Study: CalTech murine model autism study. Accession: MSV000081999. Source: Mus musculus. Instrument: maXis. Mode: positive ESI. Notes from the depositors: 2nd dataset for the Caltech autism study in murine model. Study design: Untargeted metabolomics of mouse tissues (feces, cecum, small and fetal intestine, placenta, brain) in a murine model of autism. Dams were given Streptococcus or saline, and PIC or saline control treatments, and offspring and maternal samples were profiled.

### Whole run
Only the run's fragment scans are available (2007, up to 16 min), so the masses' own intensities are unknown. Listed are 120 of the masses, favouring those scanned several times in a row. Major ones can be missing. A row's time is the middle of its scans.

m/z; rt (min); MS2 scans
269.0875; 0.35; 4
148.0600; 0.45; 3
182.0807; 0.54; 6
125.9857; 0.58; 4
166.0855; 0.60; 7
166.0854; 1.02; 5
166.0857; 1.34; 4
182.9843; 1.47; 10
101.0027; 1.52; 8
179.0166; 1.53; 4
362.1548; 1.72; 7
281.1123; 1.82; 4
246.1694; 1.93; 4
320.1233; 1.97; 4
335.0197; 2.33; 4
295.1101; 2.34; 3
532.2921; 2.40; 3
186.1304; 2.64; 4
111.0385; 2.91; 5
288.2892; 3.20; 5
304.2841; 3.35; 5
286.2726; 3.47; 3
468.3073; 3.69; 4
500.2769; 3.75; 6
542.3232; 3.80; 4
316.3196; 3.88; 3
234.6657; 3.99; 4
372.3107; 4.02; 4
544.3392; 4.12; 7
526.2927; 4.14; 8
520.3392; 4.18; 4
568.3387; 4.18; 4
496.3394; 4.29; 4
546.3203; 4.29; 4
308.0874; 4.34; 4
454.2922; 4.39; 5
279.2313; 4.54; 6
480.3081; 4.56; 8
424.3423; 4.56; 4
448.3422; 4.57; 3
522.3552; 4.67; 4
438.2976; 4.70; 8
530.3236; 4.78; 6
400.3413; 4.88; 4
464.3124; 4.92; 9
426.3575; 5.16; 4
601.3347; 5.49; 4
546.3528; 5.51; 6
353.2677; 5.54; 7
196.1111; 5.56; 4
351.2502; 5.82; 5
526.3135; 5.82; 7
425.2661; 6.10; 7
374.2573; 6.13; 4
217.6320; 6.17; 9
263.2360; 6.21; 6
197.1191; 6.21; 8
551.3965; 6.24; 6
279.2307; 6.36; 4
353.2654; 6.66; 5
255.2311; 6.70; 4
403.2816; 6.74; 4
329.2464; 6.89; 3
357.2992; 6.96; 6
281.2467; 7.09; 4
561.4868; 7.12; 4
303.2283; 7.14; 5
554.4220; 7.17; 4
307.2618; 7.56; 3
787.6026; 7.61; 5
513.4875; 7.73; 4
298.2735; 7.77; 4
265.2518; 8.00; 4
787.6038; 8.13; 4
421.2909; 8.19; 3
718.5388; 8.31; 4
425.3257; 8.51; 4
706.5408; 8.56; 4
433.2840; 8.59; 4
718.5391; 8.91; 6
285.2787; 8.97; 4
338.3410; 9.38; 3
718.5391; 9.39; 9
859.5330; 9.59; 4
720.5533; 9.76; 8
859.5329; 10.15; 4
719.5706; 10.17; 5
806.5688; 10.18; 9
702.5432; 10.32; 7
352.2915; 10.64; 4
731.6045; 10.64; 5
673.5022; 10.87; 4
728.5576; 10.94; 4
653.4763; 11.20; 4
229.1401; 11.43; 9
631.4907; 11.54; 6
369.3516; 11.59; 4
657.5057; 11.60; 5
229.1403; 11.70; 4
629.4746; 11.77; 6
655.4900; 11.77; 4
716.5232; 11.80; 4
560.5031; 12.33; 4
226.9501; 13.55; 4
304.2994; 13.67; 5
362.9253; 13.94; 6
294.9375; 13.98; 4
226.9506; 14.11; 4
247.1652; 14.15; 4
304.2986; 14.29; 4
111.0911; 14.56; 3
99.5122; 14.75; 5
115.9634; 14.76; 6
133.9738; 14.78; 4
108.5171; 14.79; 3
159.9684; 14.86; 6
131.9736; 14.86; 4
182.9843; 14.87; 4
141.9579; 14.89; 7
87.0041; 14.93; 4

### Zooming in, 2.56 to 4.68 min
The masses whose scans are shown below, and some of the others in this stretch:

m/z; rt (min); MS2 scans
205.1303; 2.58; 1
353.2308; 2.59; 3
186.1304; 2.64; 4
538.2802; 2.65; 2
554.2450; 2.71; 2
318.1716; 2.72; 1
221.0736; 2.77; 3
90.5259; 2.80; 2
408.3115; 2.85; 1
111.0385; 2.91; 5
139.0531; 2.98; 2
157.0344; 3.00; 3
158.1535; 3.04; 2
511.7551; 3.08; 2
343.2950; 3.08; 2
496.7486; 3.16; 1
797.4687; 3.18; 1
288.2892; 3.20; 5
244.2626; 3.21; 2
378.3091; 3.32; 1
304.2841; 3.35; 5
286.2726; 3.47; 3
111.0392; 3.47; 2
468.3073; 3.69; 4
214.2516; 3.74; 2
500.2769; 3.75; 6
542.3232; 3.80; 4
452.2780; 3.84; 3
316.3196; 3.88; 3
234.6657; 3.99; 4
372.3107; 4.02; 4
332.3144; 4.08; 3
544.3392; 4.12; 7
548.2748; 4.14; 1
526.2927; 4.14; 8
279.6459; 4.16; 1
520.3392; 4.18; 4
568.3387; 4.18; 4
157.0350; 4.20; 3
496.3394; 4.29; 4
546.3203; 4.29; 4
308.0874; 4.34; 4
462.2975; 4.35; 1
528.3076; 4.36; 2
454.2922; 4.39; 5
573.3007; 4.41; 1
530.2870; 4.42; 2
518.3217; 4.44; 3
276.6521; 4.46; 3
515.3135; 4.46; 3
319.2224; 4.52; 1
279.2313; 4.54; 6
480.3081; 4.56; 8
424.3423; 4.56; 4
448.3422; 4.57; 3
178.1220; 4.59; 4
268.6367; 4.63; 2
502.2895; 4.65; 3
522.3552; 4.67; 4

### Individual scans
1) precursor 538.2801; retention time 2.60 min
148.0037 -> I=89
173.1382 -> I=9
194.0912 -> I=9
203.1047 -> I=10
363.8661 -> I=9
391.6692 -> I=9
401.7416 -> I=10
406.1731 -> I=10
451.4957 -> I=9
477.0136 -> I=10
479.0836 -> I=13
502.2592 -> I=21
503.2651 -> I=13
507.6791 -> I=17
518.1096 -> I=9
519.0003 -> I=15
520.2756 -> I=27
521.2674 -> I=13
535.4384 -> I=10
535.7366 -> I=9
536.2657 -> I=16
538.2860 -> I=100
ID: Mass differences fit 2 H2O to 502.2592. Fragments with one fitting formula: 173.1382 C7H17N4O+.

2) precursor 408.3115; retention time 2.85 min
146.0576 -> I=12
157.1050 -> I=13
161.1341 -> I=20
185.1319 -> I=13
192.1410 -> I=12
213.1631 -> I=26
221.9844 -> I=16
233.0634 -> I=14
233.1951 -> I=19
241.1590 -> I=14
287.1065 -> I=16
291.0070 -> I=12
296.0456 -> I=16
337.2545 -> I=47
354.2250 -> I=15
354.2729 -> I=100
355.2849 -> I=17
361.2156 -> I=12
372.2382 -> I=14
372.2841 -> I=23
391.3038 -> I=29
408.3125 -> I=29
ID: Ion formula probably C24H42NO4+. Much of the strong signal is not assigned to this ion.

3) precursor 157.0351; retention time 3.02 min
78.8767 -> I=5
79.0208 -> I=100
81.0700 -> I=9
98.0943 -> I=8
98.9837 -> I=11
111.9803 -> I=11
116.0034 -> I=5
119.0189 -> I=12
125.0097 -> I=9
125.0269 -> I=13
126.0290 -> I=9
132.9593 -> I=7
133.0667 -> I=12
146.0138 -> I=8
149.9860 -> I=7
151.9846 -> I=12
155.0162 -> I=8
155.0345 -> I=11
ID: Ion formula probably C4H13O2S2+. This scan alone may not settle the call. Confidence 0.87.
Fragment ions:
79.0208 C2H7OS+ (C2H6OS lost)
125.0097 C3H9OS2+ (CH4O lost)

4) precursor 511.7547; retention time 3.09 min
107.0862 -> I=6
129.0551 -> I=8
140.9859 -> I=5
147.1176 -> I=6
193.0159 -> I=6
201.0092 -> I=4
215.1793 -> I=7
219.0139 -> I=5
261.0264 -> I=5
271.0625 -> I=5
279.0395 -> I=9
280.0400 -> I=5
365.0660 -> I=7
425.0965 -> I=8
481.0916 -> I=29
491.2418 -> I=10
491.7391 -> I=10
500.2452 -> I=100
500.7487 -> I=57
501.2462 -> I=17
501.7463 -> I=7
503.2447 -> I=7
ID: Fragments with one fitting formula: 147.1176 C11H15+, 107.0862 C8H11+.

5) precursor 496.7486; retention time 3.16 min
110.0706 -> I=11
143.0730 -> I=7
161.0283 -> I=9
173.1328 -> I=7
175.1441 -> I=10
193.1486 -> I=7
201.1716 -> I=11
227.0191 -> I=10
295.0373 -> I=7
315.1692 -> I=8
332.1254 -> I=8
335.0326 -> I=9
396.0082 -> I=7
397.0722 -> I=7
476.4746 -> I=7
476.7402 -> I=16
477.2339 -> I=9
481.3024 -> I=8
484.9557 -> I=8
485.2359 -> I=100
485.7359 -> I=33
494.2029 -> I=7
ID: Mass differences fit HF to 476.7402. Fragments with one fitting formula: 173.1328 C13H17+.

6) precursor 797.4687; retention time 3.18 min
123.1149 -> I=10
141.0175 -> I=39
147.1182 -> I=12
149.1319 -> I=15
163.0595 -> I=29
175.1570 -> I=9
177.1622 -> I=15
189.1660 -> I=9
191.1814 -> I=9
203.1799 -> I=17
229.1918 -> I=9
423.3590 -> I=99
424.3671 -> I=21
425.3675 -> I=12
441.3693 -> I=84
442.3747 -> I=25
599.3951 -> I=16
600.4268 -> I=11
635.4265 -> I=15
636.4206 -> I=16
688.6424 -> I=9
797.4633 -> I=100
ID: [M+H]+ of C42H68O14; a weak lead is Soyasaponin III, CC1(C)CC(O)C2(C)CCC3(C)C(=CCC4C5(C)CCC(OC6OC(C(=O)O)C(O)C(O)C6OC6OC(CO)C(O)C(O)C6O)C(C)(CO)C5CCC43C)C2C1 or something close to it. Confidence 0.51.
Possible structures for C42H68O14 [M+H]+ (probability):
Soyasaponin III, CC1(C)CC(O)C2(C)CCC3(C)C(=CCC4C5(C)CCC(OC6OC(C(=O)O)C(O)C(O)C6OC6OC(CO)C(O)C(O)C6O)C(C)(CO)C5CCC43C)C2C1 0.40
CC1(C)CC2C3=CCC4C5(C)CCC(OC6OC(C(=O)O)C(O)C(O)C6OC6OC(CO)C(O)C(O)C6O)C(C)(CO)C5CCC4(C)C3(C)CCC2(C)CC1O 0.15
other 0.45
Fragment ions:
141.0175 C6H5O4+
149.1319 C11H17+
163.0595 C6H11O5+
177.1622 C13H21+
203.1799 C15H23+
423.3590 C30H47O+
441.3693 C30H49O2+
635.4265 C40H59O6+
797.4633 C42H69O14+ precursor

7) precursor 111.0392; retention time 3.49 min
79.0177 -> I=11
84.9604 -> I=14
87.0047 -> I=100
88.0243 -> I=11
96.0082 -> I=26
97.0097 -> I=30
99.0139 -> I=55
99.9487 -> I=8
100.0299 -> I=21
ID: No confident match or formula.

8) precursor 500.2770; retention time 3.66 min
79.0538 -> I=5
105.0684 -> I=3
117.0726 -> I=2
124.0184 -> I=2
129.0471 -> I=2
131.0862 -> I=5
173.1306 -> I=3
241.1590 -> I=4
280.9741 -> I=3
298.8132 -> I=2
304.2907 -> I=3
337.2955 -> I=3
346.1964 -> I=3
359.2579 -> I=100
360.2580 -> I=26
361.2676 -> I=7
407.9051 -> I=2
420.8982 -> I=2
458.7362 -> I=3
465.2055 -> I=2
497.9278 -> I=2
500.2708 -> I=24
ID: [M+H]+ of LPE 20:5, C25H42NO7P (rule-based lipid annotation). Double-bond position and branching are not determined.
Fragment ions:
79.0538 C6H7+
131.0862 C10H11+
241.1590 C17H21O+
359.2579 C23H35O3+
500.2708 C25H43NO7P+ precursor

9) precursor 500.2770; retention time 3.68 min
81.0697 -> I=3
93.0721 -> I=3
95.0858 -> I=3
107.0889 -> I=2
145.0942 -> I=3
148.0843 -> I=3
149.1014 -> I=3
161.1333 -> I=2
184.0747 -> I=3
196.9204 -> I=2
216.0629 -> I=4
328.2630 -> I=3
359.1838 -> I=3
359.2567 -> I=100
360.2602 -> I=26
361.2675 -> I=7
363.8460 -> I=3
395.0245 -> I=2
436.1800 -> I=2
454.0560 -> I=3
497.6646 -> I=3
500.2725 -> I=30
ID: lysophosphatidylethanolamine; LPE 20:5; C25H42NO7P; [M+H]+.
Fragment ions:
359.2567 C23H35O3+
500.2725 C25H43NO7P+ precursor

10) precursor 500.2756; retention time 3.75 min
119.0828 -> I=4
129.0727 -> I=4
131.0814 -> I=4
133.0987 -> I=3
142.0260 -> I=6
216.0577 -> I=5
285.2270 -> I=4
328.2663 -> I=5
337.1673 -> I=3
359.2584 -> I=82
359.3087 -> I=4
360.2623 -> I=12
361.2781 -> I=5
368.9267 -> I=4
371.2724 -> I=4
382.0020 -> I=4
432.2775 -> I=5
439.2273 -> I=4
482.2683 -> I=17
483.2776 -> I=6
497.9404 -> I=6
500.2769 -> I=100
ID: Lipid: LPE 20:5 (C25H42NO7P, [M+H]+).
Fragment ions:
142.0260 C2H9NO4P+
359.2584 C23H35O3+
482.2683 C25H41NO6P+ (H2O lost)
500.2769 C25H43NO7P+ precursor

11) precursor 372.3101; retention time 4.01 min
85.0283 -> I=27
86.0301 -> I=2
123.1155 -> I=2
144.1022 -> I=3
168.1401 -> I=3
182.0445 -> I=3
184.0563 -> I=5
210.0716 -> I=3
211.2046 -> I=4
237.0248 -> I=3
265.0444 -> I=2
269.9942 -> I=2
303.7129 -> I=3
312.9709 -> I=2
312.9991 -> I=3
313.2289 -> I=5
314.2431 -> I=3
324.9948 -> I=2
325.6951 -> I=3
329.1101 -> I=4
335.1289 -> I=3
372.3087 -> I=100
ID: The ion is C21H42NO4+. Confidence 0.98.
Fragment ions:
85.0283 C4H5O2+
123.1155 C9H15+
144.1022 C7H14NO2+
211.2046 C14H27O+
372.3087 C21H42NO4+ precursor

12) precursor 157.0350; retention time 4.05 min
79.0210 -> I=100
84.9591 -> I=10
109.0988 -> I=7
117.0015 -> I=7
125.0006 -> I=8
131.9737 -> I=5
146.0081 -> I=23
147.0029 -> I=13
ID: Ion formula probably C4H13O2S2+. This scan alone may not settle the call. Confidence 0.83.
Fragment ions:
79.0210 C2H7OS+ (C2H6OS lost)

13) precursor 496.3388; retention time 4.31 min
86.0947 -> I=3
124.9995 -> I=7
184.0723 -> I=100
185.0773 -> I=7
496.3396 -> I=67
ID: The ion is C24H51NO7P+. Confidence 0.99.
Fragment ions:
124.9995 C2H6O4P+
184.0723 C5H15NO4P+
496.3396 C24H51NO7P+ precursor

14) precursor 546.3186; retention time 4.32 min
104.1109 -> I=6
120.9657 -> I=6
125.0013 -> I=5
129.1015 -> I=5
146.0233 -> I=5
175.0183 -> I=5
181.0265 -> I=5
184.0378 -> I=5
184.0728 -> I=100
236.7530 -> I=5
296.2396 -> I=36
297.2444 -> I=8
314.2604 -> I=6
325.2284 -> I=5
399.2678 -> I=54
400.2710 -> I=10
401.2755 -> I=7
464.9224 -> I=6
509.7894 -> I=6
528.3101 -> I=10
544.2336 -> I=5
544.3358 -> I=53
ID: Ion formula probably C27H49NO8P+. Confidence 0.83.
Fragment ions:
181.0265 C5H10O5P+
184.0728 C5H15NO4P+
528.3101 C27H47NO7P+ (H2O lost)

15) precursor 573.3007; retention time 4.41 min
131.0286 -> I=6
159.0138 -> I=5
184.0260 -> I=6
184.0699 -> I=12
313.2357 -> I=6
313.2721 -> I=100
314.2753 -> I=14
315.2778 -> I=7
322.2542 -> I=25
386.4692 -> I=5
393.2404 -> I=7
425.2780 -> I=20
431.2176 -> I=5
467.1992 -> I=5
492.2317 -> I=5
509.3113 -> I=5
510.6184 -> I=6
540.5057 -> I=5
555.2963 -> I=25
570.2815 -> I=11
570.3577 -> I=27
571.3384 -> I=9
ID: Likely the lipid LPI 16:0 (C25H49O12P, [M+H]+). Confidence 0.74.
Fragment ions:
313.2357 C18H33O4+
313.2721 C19H37O3+
393.2404 C19H38O6P+
425.2780 C24H42O4P+
555.2963 C25H48O11P+ (H2O lost)

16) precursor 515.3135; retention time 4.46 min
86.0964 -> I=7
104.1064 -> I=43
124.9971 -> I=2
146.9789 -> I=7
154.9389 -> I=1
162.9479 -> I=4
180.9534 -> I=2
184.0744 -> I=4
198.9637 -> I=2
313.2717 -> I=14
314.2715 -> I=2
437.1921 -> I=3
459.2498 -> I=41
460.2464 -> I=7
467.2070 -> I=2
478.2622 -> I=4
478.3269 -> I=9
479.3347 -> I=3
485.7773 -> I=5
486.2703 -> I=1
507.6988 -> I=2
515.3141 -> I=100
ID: Ion formula probably C26H47N2O6S+. This ion alone may not settle the call. Confidence 0.78.
Fragment ions:
86.0964 C5H12N+
104.1064 C5H14NO+
180.9534 C2HN2O6S+
313.2717 C19H37O3+
459.2498 C22H39N2O6S+ (C4H8 lost)
515.3141 C26H47N2O6S+ precursor

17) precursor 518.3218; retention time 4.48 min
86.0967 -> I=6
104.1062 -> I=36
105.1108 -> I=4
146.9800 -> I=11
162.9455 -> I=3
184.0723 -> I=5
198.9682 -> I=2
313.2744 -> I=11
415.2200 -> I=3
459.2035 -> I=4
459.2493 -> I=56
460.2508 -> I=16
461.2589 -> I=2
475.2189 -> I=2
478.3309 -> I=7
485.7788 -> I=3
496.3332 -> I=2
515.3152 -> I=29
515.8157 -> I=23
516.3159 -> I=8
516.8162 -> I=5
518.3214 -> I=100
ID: Likely the lipid LPC 16:0 (C24H50NO7P, [M+Na]+). Confidence 0.89.
Fragment ions:
86.0967 C5H12N+
104.1062 C5H14NO+
313.2744 C19H37O3+
415.2200 C19H37NaO6P+
459.2493 C21H41NaO7P+ (C3H9N lost)
478.3309 C24H49NO6P+ (HNaO lost)

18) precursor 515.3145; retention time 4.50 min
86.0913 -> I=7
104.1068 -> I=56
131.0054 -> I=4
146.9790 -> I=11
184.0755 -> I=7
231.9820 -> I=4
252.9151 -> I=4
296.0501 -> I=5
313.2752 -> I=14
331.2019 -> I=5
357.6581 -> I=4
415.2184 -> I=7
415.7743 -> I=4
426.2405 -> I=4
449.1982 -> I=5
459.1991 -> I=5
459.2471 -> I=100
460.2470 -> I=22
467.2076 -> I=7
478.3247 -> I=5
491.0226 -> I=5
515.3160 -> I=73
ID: Ion formula probably C26H47N2O6S+. This ion alone may not settle the call.

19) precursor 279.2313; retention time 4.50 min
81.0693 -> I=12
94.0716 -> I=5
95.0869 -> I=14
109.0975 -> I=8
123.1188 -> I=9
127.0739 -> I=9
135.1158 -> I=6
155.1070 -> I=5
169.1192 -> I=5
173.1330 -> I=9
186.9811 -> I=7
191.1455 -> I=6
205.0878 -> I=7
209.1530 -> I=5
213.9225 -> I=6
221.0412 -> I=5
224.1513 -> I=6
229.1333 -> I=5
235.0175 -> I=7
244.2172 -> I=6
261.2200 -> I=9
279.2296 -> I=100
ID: The ion is C18H31O2+.

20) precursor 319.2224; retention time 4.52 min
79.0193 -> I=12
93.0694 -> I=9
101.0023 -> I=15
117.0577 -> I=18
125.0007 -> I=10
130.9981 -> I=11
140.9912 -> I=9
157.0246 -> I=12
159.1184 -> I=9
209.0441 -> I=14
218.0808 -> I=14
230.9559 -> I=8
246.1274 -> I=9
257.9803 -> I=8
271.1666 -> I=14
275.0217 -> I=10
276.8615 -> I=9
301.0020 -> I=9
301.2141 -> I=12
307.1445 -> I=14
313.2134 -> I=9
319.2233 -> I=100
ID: Ion formula probably C18H32NaO3+. This ion alone may not settle the call.

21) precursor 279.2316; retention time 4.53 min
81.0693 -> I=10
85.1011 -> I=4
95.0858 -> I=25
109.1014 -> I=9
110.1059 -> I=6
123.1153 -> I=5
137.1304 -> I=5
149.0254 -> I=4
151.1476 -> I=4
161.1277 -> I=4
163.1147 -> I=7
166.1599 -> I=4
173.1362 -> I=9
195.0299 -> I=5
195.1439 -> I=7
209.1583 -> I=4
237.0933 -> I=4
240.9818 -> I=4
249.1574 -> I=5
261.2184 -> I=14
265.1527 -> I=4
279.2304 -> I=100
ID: The ion is C18H31O2+.

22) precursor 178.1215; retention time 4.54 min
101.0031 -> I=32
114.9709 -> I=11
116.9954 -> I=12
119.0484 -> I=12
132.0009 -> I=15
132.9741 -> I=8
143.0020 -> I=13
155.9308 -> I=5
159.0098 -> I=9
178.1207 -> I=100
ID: The ion is C11H16NO+. This scan alone may not settle the call.

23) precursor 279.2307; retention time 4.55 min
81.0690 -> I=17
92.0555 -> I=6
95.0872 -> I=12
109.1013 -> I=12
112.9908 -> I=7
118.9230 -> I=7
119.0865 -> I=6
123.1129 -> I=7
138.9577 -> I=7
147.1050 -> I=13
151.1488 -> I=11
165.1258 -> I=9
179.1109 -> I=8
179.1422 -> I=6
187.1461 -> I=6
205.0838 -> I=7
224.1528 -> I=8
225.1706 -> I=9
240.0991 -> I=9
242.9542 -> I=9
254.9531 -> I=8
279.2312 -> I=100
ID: Ion formula probably C18H31O2+.

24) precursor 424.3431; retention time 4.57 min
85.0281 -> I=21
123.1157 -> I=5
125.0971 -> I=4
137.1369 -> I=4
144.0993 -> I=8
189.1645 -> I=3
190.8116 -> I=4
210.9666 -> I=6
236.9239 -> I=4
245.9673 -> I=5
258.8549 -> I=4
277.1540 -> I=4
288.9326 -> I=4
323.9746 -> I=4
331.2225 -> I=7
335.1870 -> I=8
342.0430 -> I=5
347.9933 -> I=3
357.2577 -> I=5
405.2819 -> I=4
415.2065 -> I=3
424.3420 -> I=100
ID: The ion is C25H46NO4+. This scan alone may not settle the call.

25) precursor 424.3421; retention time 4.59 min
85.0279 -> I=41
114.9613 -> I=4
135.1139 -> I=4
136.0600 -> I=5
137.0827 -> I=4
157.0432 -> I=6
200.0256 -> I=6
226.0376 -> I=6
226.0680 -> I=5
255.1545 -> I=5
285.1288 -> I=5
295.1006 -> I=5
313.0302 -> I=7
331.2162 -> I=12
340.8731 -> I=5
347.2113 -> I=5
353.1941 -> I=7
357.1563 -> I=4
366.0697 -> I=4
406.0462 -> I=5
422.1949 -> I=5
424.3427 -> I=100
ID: Ion formula probably C25H46NO4+.

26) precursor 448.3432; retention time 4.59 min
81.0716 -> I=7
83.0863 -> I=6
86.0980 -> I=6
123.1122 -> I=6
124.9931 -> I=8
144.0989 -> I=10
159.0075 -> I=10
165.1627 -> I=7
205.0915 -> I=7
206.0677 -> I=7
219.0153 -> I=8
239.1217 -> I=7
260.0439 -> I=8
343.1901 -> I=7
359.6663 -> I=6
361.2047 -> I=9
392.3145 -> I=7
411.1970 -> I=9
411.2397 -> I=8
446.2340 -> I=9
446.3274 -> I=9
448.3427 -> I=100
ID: Ion formula probably C27H46NO4+. This scan alone may not settle the call.

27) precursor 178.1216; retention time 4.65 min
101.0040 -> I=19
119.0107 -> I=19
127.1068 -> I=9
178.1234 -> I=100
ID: Ion formula probably C11H16NO+. This scan alone may not settle the call.

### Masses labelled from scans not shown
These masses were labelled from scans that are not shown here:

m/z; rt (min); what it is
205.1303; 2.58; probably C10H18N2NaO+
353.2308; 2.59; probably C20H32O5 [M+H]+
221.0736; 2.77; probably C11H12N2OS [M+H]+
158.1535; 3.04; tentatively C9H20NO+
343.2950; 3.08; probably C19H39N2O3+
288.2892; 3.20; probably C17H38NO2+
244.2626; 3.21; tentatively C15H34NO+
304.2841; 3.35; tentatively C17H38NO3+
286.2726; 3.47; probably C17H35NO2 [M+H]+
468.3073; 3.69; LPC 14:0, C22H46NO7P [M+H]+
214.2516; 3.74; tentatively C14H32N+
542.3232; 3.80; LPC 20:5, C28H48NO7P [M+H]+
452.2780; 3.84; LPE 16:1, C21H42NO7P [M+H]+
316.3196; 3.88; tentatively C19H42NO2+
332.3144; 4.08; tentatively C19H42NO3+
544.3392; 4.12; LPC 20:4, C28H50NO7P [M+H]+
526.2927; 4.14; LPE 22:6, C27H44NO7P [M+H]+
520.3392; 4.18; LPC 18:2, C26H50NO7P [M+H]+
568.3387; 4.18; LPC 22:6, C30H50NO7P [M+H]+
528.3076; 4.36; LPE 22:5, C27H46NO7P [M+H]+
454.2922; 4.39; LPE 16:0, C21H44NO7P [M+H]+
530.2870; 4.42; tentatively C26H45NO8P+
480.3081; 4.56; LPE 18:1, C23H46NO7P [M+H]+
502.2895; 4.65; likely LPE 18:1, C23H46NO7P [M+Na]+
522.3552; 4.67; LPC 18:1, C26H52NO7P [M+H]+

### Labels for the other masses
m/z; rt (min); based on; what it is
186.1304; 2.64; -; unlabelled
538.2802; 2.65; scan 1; unlabelled
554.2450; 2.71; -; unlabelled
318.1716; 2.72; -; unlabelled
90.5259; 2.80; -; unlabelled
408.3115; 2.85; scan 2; tentatively C24H42NO4+ (the spectrum may be mixed)
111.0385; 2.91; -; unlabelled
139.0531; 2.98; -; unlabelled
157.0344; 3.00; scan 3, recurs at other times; tentatively C4H13O2S2+ (perhaps background, or a peak's tail)
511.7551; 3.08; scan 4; unlabelled
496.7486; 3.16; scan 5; unlabelled
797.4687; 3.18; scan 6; tentatively Soyasaponin III or an isomer, C42H68O14 [M+H]+
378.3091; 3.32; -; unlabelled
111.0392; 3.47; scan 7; unlabelled
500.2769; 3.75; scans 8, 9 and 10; LPE 20:5, C25H42NO7P [M+H]+
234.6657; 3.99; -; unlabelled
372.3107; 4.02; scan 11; C21H42NO4+
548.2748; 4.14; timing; probably [M+Na]+ of the molecule that gives 526.2927 (LPE 22:6)
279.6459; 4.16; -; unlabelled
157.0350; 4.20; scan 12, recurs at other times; tentatively C4H13O2S2+ (perhaps background, or a peak's tail)
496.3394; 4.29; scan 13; C24H51NO7P+
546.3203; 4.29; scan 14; tentatively C27H49NO8P+
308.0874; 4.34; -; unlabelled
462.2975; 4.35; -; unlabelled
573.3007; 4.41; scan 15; likely LPI 16:0, C25H49O12P [M+H]+
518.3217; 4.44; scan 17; likely LPC 16:0, C24H50NO7P [M+Na]+
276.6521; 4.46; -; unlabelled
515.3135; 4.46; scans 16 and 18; tentatively C26H47N2O6S+
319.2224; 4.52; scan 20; tentatively C18H32NaO3+
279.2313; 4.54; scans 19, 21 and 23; probably C18H31O2+
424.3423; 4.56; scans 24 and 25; probably C25H46NO4+
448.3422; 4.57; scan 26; tentatively C27H46NO4+
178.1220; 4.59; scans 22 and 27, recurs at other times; probably C11H16NO+ (perhaps background, or a peak's tail)
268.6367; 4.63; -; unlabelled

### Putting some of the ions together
- At 4.14 min, 2 masses probably come from one molecule, LPE 22:6 (C27H44NO7P): 526.2927 [M+H]+ and 548.2748 [M+Na]+.